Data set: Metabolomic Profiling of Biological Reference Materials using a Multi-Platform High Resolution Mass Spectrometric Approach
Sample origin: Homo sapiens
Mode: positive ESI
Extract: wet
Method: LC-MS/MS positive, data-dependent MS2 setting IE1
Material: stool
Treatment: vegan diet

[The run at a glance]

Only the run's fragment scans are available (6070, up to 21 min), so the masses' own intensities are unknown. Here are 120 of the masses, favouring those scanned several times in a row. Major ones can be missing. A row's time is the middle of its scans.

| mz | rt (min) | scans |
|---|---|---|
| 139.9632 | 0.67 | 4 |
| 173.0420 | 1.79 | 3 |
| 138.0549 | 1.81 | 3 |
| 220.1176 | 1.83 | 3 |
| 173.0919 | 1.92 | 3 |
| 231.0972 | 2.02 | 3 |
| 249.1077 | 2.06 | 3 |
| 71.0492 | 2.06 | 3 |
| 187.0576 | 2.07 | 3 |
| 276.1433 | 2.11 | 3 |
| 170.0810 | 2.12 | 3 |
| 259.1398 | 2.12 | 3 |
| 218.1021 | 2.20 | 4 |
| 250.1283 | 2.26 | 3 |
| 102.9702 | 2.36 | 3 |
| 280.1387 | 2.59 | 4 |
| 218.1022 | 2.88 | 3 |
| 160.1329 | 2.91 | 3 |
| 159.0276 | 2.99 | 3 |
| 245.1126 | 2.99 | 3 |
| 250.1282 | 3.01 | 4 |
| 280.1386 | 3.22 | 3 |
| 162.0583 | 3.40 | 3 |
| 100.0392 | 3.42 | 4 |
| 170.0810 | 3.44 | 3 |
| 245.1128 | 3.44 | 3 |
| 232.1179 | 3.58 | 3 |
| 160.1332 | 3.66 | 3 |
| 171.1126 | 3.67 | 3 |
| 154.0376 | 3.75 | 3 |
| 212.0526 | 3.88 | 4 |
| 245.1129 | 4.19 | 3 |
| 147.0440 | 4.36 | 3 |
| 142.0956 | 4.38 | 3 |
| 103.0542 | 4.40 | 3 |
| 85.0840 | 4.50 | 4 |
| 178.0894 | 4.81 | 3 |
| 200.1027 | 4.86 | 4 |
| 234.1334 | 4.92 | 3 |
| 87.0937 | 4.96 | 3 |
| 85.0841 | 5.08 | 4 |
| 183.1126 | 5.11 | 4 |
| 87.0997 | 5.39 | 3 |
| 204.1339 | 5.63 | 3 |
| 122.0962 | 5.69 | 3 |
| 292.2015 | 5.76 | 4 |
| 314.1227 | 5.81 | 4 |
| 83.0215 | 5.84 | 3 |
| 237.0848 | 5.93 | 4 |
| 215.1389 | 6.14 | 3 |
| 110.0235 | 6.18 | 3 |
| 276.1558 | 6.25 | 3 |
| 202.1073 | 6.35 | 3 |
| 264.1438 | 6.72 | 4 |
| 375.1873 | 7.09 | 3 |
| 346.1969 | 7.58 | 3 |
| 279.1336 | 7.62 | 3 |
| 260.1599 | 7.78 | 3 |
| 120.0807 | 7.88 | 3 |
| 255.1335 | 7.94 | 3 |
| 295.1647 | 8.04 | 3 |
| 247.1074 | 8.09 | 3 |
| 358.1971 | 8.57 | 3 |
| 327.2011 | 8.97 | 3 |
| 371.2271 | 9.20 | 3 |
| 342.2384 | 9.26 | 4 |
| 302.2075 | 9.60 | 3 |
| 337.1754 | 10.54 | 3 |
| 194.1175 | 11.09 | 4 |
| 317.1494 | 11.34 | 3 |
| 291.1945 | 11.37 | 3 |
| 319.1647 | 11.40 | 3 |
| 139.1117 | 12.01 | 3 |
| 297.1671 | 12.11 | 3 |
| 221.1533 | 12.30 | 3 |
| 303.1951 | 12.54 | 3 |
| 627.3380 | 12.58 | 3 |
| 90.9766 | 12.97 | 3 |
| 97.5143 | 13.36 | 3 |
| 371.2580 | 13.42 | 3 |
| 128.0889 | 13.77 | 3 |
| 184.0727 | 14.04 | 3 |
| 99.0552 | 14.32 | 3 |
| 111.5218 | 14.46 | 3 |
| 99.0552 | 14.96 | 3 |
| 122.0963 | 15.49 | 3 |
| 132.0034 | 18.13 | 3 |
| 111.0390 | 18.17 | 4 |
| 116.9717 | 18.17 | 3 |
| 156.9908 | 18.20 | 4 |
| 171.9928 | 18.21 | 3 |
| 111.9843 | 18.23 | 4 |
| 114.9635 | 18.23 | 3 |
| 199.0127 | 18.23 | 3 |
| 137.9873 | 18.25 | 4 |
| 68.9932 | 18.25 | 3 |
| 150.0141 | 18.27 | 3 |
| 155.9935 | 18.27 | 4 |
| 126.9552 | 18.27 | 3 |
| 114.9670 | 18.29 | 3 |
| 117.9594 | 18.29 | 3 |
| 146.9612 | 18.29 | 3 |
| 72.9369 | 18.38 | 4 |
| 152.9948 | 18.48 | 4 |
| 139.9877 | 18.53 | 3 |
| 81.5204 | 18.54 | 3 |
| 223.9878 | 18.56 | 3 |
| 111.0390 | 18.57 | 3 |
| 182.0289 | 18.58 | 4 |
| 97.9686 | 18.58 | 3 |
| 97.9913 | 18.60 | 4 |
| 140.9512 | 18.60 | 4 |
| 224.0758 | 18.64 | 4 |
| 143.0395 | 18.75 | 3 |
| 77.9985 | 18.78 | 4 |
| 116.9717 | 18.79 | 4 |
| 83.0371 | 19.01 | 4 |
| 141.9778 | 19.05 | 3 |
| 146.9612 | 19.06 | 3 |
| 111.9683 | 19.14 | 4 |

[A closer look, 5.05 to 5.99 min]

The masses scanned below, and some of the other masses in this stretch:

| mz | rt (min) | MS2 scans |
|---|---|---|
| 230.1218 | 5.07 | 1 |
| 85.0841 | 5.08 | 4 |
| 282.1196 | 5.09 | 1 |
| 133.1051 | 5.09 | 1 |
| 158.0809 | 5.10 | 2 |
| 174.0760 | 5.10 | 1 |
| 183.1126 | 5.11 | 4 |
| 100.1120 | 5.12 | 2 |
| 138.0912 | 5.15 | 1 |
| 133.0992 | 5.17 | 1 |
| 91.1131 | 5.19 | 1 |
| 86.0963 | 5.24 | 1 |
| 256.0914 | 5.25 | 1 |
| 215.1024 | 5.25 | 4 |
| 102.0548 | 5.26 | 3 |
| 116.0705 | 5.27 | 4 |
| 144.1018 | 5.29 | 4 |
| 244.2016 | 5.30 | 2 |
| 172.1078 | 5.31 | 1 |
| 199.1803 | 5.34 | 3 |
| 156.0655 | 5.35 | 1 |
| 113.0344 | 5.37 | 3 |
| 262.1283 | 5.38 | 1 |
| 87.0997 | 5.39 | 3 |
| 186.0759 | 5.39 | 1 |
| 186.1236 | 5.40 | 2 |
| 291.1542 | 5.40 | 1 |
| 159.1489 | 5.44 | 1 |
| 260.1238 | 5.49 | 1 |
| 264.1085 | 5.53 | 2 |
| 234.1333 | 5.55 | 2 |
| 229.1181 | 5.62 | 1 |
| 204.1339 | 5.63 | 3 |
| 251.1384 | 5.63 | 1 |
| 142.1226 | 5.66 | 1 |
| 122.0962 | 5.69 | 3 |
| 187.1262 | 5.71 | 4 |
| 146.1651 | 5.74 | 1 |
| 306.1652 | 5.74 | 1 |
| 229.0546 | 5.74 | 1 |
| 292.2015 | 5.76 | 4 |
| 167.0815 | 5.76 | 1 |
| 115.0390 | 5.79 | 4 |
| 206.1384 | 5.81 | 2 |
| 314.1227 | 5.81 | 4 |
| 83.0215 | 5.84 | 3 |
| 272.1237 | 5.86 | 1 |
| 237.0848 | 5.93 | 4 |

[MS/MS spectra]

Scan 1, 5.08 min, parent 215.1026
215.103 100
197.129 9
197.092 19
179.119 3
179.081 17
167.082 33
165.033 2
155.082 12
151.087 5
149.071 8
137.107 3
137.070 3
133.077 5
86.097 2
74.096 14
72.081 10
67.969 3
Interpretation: Likely formula C9H14N2O4 ([M+H]+, ion C9H15N2O4+). Confidence 0.97.
Peaks: 215.103 precursor; 197.092 C9H13N2O3+ loss of H2O; 179.081 C9H11N2O2+ loss of 2 H2O; 167.082 C8H11N2O2+ loss of CH4O2; 155.082 C7H11N2O2+ loss of C2H4O2; 151.087 C8H11N2O+ loss of CH2O2 + H2O; 149.071 C8H9N2O+; 137.107 C8H13N2+ loss of CH2O4; 137.070 C7H9N2O+ loss of C2H6O3; 133.077 C8H9N2+; 86.097 C5H12N+ loss of C4H3NO4; 74.096 C4H12N+ loss of C5H3NO4; 72.081 C4H10N+ loss of C5H5NO4

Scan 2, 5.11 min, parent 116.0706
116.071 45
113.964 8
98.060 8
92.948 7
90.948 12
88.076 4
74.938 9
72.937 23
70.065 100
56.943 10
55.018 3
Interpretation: The ion is C5H10NO2+. Confidence 1.00. Class: Carboxylic acids and derivatives.
Ranked candidates for C5H9NO2 [M+H]+: Proline, O=C(O)C1CCCN1 0.41; none of these 0.59
Peaks: 116.071 precursor; 98.060 C5H8NO+ loss of H2O; 70.065 C4H8N+ loss of CH2O2

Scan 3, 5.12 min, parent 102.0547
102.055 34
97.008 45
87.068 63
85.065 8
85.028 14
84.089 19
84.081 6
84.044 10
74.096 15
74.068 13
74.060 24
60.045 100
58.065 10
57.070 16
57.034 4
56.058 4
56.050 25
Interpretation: The ion is C4H8NO2+. Confidence 1.00.
Peaks: 102.055 precursor; 85.028 C4H5O2+ loss of NH3; 84.044 C4H6NO+ loss of H2O; 74.060 C3H8NO+ loss of CO; 60.045 C2H6NO+ loss of C2H2O; 58.065 C3H8N+ loss of CO2; 56.050 C3H6N+ loss of CH2O2

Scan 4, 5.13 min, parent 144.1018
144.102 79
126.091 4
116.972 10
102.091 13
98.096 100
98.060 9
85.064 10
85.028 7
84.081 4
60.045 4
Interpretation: The ion is C7H14NO2+. Confidence 1.00. Class: Carboxylic acids and derivatives.
Peaks: 144.102 precursor; 102.091 C5H12NO+ loss of C2H2O; 98.096 C6H12N+ loss of CH2O2; 98.060 C5H8NO+ loss of C2H6O; 85.064 C5H9O+ loss of C2H5NO; 85.028 C4H5O2+ loss of C3H9N

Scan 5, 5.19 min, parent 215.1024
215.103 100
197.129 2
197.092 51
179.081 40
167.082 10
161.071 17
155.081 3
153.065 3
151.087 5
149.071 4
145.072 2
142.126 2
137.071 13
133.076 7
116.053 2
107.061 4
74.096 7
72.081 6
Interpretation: Likely formula C9H14N2O4 ([M+H]+, ion C9H15N2O4+). Confidence 1.00.
Ranked candidates for C9H14N2O4 [M+H]+: 1-(5-methylpyrazin-2-yl)butane-1,2,3,4-tetrol, Cc1cnc(C(O)C(O)C(O)CO)cn1 0.08; 1-(6-methylpyrazin-2-yl)butane-1,2,3,4-tetrol, Cc1cncc(C(O)C(O)C(O)CO)n1 0.07; OCc1nccnc1CC(O)C(O)CO (in silico) 0.04; none of these 0.81
Peaks: 215.103 precursor; 197.092 C9H13N2O3+ loss of H2O; 179.081 C9H11N2O2+ loss of 2 H2O; 167.082 C8H11N2O2+ loss of CH4O2; 161.071 C9H9N2O+ loss of 3 H2O; 155.081 C7H11N2O2+ loss of C2H4O2; 153.065 C7H9N2O2+ loss of C2H6O2; 151.087 C8H11N2O+ loss of CH2O2 + H2O; 149.071 C8H9N2O+; 137.071 C7H9N2O+ loss of C2H6O3; 133.076 C8H9N2+; 107.061 C6H7N2+ loss of C3H8O4; 74.096 C4H12N+ loss of C5H3NO4; 72.081 C4H10N+ loss of C5H5NO4

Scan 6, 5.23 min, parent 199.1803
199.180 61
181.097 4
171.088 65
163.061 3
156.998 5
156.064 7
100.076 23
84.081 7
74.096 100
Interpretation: Likely formula C11H22N2O ([M+H]+, ion C11H23N2O+). Confidence 0.89. Class: Organic carbonic acids and derivatives. This scan alone may not settle the call.
Ranked candidates for C11H22N2O [M+H]+: 3-cyclohexyl-1,1-diethylurea, CCN(CC)C(=O)NC1CCCCC1 0.18; none of these 0.82
Peaks: 199.180 precursor; 100.076 C5H10NO+ loss of C6H13N; 84.081 C5H10N+ loss of C6H13NO; 74.096 C4H12N+ loss of C7H11NO

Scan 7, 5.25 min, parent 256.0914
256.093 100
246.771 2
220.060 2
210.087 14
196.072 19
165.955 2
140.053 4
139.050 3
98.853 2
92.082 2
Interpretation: Best ion formula, uncertain: C10H14N3O5+. This scan alone may not settle the call. Confidence 0.65.
Peaks: 256.093 precursor; 210.087 C9H12N3O3+ loss of CH2O2; 196.072 C8H10N3O3+ loss of C2H4O2; 139.050 C6H7N2O2+ loss of C4H7NO3

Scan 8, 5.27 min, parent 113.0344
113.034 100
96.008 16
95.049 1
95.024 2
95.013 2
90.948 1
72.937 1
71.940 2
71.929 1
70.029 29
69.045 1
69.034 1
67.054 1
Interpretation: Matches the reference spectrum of Uracil. Formula C4H4N2O2, ion [M+H]+, structure O=c1cc[nH]c(=O)[nH]1. Belongs to Organoheterocyclic compounds / Diazines.
Peaks: 113.034 precursor; 96.008 C4H2NO2+ loss of NH3; 95.024 C4H3N2O+ loss of H2O; 70.029 C3H4NO+ loss of HNCO; 69.045 C3H5N2+ loss of CO2

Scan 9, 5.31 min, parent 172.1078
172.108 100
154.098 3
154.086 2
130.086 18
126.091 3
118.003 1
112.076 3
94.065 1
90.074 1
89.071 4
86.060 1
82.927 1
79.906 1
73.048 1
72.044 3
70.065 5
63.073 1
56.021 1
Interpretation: Likely formula C7H13N3O2 ([M+H]+, ion C7H14N3O2+). Confidence 0.78.
Ranked candidates for C7H13N3O2 [M+H]+: 2-(1-carbamimidoylpyrrolidin-2-yl)acetic acid, N=C(N)N1CCCC1CC(=O)O 0.25; none of these 0.75
Peaks: 172.108 precursor; 154.098 C7H12N3O+ loss of H2O; 130.086 C6H12NO2+ loss of CH2N2; 112.076 C6H10NO+ loss of CH4N2O; 94.065 C6H8N+ loss of CH6N2O2; 89.071 C3H9N2O+ loss of C4H5NO; 86.060 C4H8NO+ loss of C3H6N2O; 72.044 C3H6NO+ loss of C4H8N2O; 70.065 C4H8N+ loss of C3H6N2O2

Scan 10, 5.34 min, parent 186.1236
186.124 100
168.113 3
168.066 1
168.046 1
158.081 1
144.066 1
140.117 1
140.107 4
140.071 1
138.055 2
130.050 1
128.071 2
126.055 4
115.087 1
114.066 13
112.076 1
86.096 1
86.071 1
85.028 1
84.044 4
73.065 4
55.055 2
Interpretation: The ion is C8H16N3O2+. Confidence 0.97.
Peaks: 186.124 precursor; 168.113 C8H14N3O+ loss of H2O; 140.071 C7H10NO2+ loss of CH6N2; 128.071 C6H10NO2+ loss of C2H6N2; 126.055 C6H8NO2+ loss of C2H8N2; 115.087 C5H11N2O+ loss of C3H5NO; 114.066 C4H8N3O+ loss of C4H8O; 112.076 C6H10NO+ loss of C2H6N2O; 86.096 C5H12N+ loss of C3H4N2O2; 86.071 C3H8N3+ loss of C5H8O2; 85.028 C4H5O2+ loss of C4H11N3; 84.044 C4H6NO+ loss of C4H10N2O; 73.065 C4H9O+ loss of C4H7N3O; 55.055 C4H7+ loss of C4H9N3O2

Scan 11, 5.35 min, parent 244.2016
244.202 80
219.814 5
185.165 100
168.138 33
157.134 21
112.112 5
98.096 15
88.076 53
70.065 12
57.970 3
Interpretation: Likely formula C12H25N3O2 ([M+H]+, ion C12H26N3O2+). Confidence 0.73.
Peaks: 244.202 precursor; 185.165 C10H21N2O+ loss of C2H5NO; 168.138 C10H18NO+ loss of C2H8N2O; 157.134 C8H17N2O+ loss of C4H9NO; 112.112 C7H14N+ loss of C5H12N2O2; 98.096 C6H12N+ loss of C6H14N2O2; 88.076 C4H10NO+ loss of C8H16N2O; 70.065 C4H8N+ loss of C8H18N2O2

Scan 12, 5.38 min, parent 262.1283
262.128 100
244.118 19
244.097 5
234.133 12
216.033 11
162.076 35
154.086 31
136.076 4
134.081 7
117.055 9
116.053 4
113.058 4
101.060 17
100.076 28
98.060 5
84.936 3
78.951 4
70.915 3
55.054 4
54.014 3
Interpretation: The ion is C11H20NO6+. Confidence 0.99.
Peaks: 262.128 precursor; 244.118 C11H18NO5+ loss of H2O; 234.133 C10H20NO5+ loss of CO; 162.076 C6H12NO4+ loss of C5H8O2; 154.086 C8H12NO2+ loss of C3H8O4; 136.076 C8H10NO+; 134.081 C5H12NO3+ loss of C6H8O3; 117.055 C5H9O3+ loss of C6H11NO3; 101.060 C5H9O2+ loss of C6H11NO4; 100.076 C5H10NO+ loss of C6H10O5; 98.060 C5H8NO+ loss of C6H12O5; 55.054 C4H7+

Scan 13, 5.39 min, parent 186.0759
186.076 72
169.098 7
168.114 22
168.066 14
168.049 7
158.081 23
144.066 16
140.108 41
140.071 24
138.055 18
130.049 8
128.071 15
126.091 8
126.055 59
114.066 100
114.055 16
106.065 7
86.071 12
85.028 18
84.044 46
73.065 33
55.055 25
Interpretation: The ion is C8H12NO4+. Confidence 0.99.
Peaks: 186.076 precursor; 168.066 C8H10NO3+ loss of H2O; 158.081 C7H12NO3+ loss of CO; 144.066 C6H10NO3+ loss of C2H2O; 140.071 C7H10NO2+ loss of CH2O2; 138.055 C7H8NO2+ loss of CH4O2; 130.049 C5H8NO3+ loss of C3H4O; 128.071 C6H10NO2+ loss of C2H2O2; 126.055 C6H8NO2+ loss of C2H4O2; 114.055 C5H8NO2+ loss of C3H4O2; 106.065 C7H8N+ loss of CH4O4; 85.028 C4H5O2+ loss of C4H7NO2; 84.044 C4H6NO+ loss of C4H6O3; 73.065 C4H9O+ loss of C4H3NO3; 55.055 C4H7+ loss of C4H5NO4

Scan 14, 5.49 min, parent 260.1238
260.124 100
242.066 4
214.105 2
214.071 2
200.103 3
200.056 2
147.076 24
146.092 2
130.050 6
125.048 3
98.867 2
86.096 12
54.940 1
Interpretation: Likely formula C10H17N3O5 ([M+H]+, ion C10H18N3O5+). Confidence 0.80.
Ranked candidates for C10H17N3O5 [M+H]+: CC(=O)NC(C)C(=O)NC(CCC(N)=O)C(=O)O 0.13; Hydroxyprolyl-Glutamine, NC(=O)CCC(NC(=O)C1CC(O)CN1)C(=O)O 0.10; none of these 0.77
Peaks: 260.124 precursor; 214.071 C9H12NO5+ loss of CH6N2; 200.103 C8H14N3O3+ loss of C2H4O2; 200.056 C8H10NO5+ loss of C2H8N2; 147.076 C5H11N2O3+ loss of C5H7NO2; 146.092 C5H12N3O2+ loss of C5H6O3; 130.050 C5H8NO3+ loss of C5H10N2O2; 125.048 C6H7NO2+•; 86.096 C5H12N+ loss of C5H6N2O5

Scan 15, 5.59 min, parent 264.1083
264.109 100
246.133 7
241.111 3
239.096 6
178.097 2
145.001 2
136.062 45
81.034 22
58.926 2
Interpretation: Likely formula C11H13N5O3 ([M+H]+, ion C11H14N5O3+). Confidence 0.77.
Ranked candidates for C11H13N5O3 [M+H]+: Neplanocin A, Nc1ncnc2c1ncn2C1C=C(CO)C(O)C1O 0.44; none of these 0.56
Peaks: 264.109 precursor; 178.097 C9H12N3O+ loss of C2H2N2O2; 136.062 C5H6N5+ loss of C6H8O3; 81.034 C5H5O+ loss of C6H9N5O2

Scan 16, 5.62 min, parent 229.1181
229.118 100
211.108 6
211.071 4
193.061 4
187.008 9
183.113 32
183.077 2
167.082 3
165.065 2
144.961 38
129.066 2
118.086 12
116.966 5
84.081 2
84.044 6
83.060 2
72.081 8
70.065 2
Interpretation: The ion is C10H17N2O4+. Confidence 1.00.
Ranked candidates: H-glu-val-oh, CC(C)C(NC(=O)C(N)CCC(=O)O)C(=O)O as [M+H-H2O]+ 0.18; Pyroglutamylvaline, CC(C)C(NC(=O)C1CCC(=O)N1)C(=O)O as [M+H]+ 0.15; none of these 0.67
Peaks: 229.118 precursor; 211.108 C10H15N2O3+ loss of H2O; 183.113 C9H15N2O2+ loss of CH2O2; 183.077 C8H11N2O3+ loss of C2H6O; 167.082 C8H11N2O2+ loss of C2H6O2; 165.065 C8H9N2O2+; 129.066 C5H9N2O2+ loss of C5H8O2; 118.086 C5H12NO2+ loss of C5H5NO2; 84.081 C5H10N+ loss of C5H7NO4; 84.044 C4H6NO+ loss of C6H11NO3; 83.060 C4H7N2+ loss of C6H10O4; 72.081 C4H10N+ loss of C6H7NO4; 70.065 C4H8N+ loss of C6H9NO4

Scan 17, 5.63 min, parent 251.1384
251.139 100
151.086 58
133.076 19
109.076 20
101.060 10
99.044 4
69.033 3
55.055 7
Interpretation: Candidate ion formulas, none certain: C13H19N2O3+ 0.87. The first would be C13H18N2O3 as [M+H]+. Assuming C13H19N2O3+: fragment formulas: 151.086 C8H11N2O+, 133.076 C8H9N2+, 109.076 C6H9N2+, 101.060 C5H9O2+, 99.044 C5H7O2+, 69.033 C4H5O+, 55.055 C4H7+. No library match.

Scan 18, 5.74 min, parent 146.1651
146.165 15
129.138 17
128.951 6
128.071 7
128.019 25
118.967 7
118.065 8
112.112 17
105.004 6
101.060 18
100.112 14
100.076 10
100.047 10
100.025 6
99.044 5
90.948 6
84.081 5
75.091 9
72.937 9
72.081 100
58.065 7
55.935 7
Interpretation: [M+H]+ of C7H19N3; a weak lead is spermidine, NCCCCNCCCN or something close to it. Confidence 0.52. Class: Organonitrogen compounds.
Ranked candidates for C7H19N3 [M+H]+: spermidine, NCCCCNCCCN 0.27; none of these 0.73
Peaks: 146.165 precursor; 129.138 C7H17N2+ loss of NH3; 100.112 C6H14N+ loss of CH6N2; 75.091 C3H11N2+ loss of C4H9N; 72.081 C4H10N+ loss of C3H10N2; 58.065 C3H8N+ loss of C4H12N2

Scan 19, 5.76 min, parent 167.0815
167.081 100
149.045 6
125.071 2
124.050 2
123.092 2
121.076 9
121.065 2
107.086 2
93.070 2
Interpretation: Likely formula C8H10N2O2 ([M+H]+, ion C8H11N2O2+). Confidence 0.84.
Peaks: 167.081 precursor; 125.071 C6H9N2O+ loss of C2H2O; 123.092 C7H11N2+ loss of CO2; 121.076 C7H9N2+ loss of CH2O2; 93.070 C7H9+ loss of CH2N2O2

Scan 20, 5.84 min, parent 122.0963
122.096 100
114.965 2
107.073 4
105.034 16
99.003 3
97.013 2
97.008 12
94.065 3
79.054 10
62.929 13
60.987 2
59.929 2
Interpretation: Likely formula C8H11N ([M+H]+, ion C8H12N+).

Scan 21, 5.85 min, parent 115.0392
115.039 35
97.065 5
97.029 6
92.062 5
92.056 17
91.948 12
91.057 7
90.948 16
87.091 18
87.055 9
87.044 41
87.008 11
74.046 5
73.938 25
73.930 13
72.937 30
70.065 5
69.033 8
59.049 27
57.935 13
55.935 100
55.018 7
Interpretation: The ion is C5H7O3+. This scan alone may not settle the call. Some main peaks are unassigned, so the spectrum may be mixed.

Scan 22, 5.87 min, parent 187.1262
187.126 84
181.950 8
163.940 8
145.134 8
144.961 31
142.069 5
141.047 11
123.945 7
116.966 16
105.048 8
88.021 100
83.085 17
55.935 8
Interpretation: Best ion formula, uncertain: C9H19N2S+. This scan alone may not settle the call. Confidence 0.72.
Peaks: 187.126 precursor; 142.069 C7H12NS+ loss of C2H7N; 105.048 C3H9N2S+ loss of C6H10; 88.021 C3H6NS+ loss of C6H13N; 83.085 C6H11+ loss of C3H8N2S

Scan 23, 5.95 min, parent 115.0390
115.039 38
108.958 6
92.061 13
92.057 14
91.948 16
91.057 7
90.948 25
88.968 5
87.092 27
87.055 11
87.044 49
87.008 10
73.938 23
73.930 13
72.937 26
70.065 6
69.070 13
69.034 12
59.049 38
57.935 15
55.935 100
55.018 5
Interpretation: The ion is C5H7O3+. This scan alone may not settle the call. Some main peaks are unassigned, so the spectrum may be mixed.

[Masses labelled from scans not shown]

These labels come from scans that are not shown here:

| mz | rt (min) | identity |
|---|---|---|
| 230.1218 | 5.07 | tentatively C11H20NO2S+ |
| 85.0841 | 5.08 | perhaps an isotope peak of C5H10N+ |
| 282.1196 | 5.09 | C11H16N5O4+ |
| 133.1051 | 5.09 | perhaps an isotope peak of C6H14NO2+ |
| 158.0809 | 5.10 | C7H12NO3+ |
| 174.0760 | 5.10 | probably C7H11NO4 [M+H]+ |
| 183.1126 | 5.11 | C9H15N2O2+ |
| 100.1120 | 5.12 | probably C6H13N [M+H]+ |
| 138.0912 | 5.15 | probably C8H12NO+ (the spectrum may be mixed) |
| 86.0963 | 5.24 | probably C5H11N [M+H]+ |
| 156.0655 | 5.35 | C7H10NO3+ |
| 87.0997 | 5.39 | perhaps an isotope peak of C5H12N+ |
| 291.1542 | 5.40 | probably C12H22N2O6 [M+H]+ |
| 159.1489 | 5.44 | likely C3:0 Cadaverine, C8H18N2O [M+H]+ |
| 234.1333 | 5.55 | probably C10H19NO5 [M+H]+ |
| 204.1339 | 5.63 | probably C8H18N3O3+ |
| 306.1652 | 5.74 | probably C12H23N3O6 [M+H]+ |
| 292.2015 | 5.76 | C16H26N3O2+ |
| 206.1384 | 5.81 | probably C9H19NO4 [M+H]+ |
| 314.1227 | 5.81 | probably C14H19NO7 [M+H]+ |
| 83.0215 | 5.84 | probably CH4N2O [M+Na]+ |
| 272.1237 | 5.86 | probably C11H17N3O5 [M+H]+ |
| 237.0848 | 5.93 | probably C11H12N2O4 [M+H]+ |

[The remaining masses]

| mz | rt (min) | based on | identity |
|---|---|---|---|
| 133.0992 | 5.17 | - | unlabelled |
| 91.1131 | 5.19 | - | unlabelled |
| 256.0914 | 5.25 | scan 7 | tentatively C10H14N3O5+ |
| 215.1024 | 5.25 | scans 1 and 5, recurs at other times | probably C9H14N2O4 [M+H]+ (perhaps background, or a peak's tail) |
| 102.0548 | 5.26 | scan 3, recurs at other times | C4H8NO2+ (perhaps background, or a peak's tail) |
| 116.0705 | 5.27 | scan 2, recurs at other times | C5H10NO2+ (perhaps background, or a peak's tail) |
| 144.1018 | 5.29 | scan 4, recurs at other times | C7H14NO2+ (perhaps background, or a peak's tail) |
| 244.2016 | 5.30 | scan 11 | probably C12H25N3O2 [M+H]+ |
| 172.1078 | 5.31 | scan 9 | probably C7H13N3O2 [M+H]+ |
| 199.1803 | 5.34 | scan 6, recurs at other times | probably C11H22N2O [M+H]+ (perhaps background, or a peak's tail) |
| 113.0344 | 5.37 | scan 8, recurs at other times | putatively Uracil, C4H4N2O2 [M+H]+ (perhaps background, or a peak's tail) |
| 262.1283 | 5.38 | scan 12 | C11H20NO6+ |
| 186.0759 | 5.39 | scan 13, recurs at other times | C8H12NO4+ (perhaps background, or a peak's tail) |
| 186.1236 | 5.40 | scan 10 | C8H16N3O2+ |
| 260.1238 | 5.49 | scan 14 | probably C10H17N3O5 [M+H]+ |
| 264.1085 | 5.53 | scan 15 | probably C11H13N5O3 [M+H]+ |
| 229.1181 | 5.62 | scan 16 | C10H17N2O4+ |
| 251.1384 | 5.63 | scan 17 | unlabelled |
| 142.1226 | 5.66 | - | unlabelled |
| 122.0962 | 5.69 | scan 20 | probably C8H11N [M+H]+ |
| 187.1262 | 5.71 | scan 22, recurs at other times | tentatively C9H19N2S+ (perhaps background, or a peak's tail) |
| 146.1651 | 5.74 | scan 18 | tentatively spermidine or an isomer, C7H19N3 [M+H]+ |
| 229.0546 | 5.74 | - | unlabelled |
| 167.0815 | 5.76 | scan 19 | probably C8H10N2O2 [M+H]+ |
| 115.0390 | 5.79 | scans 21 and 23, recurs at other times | probably C5H7O3+ (the spectrum may be mixed) (perhaps background, or a peak's tail) |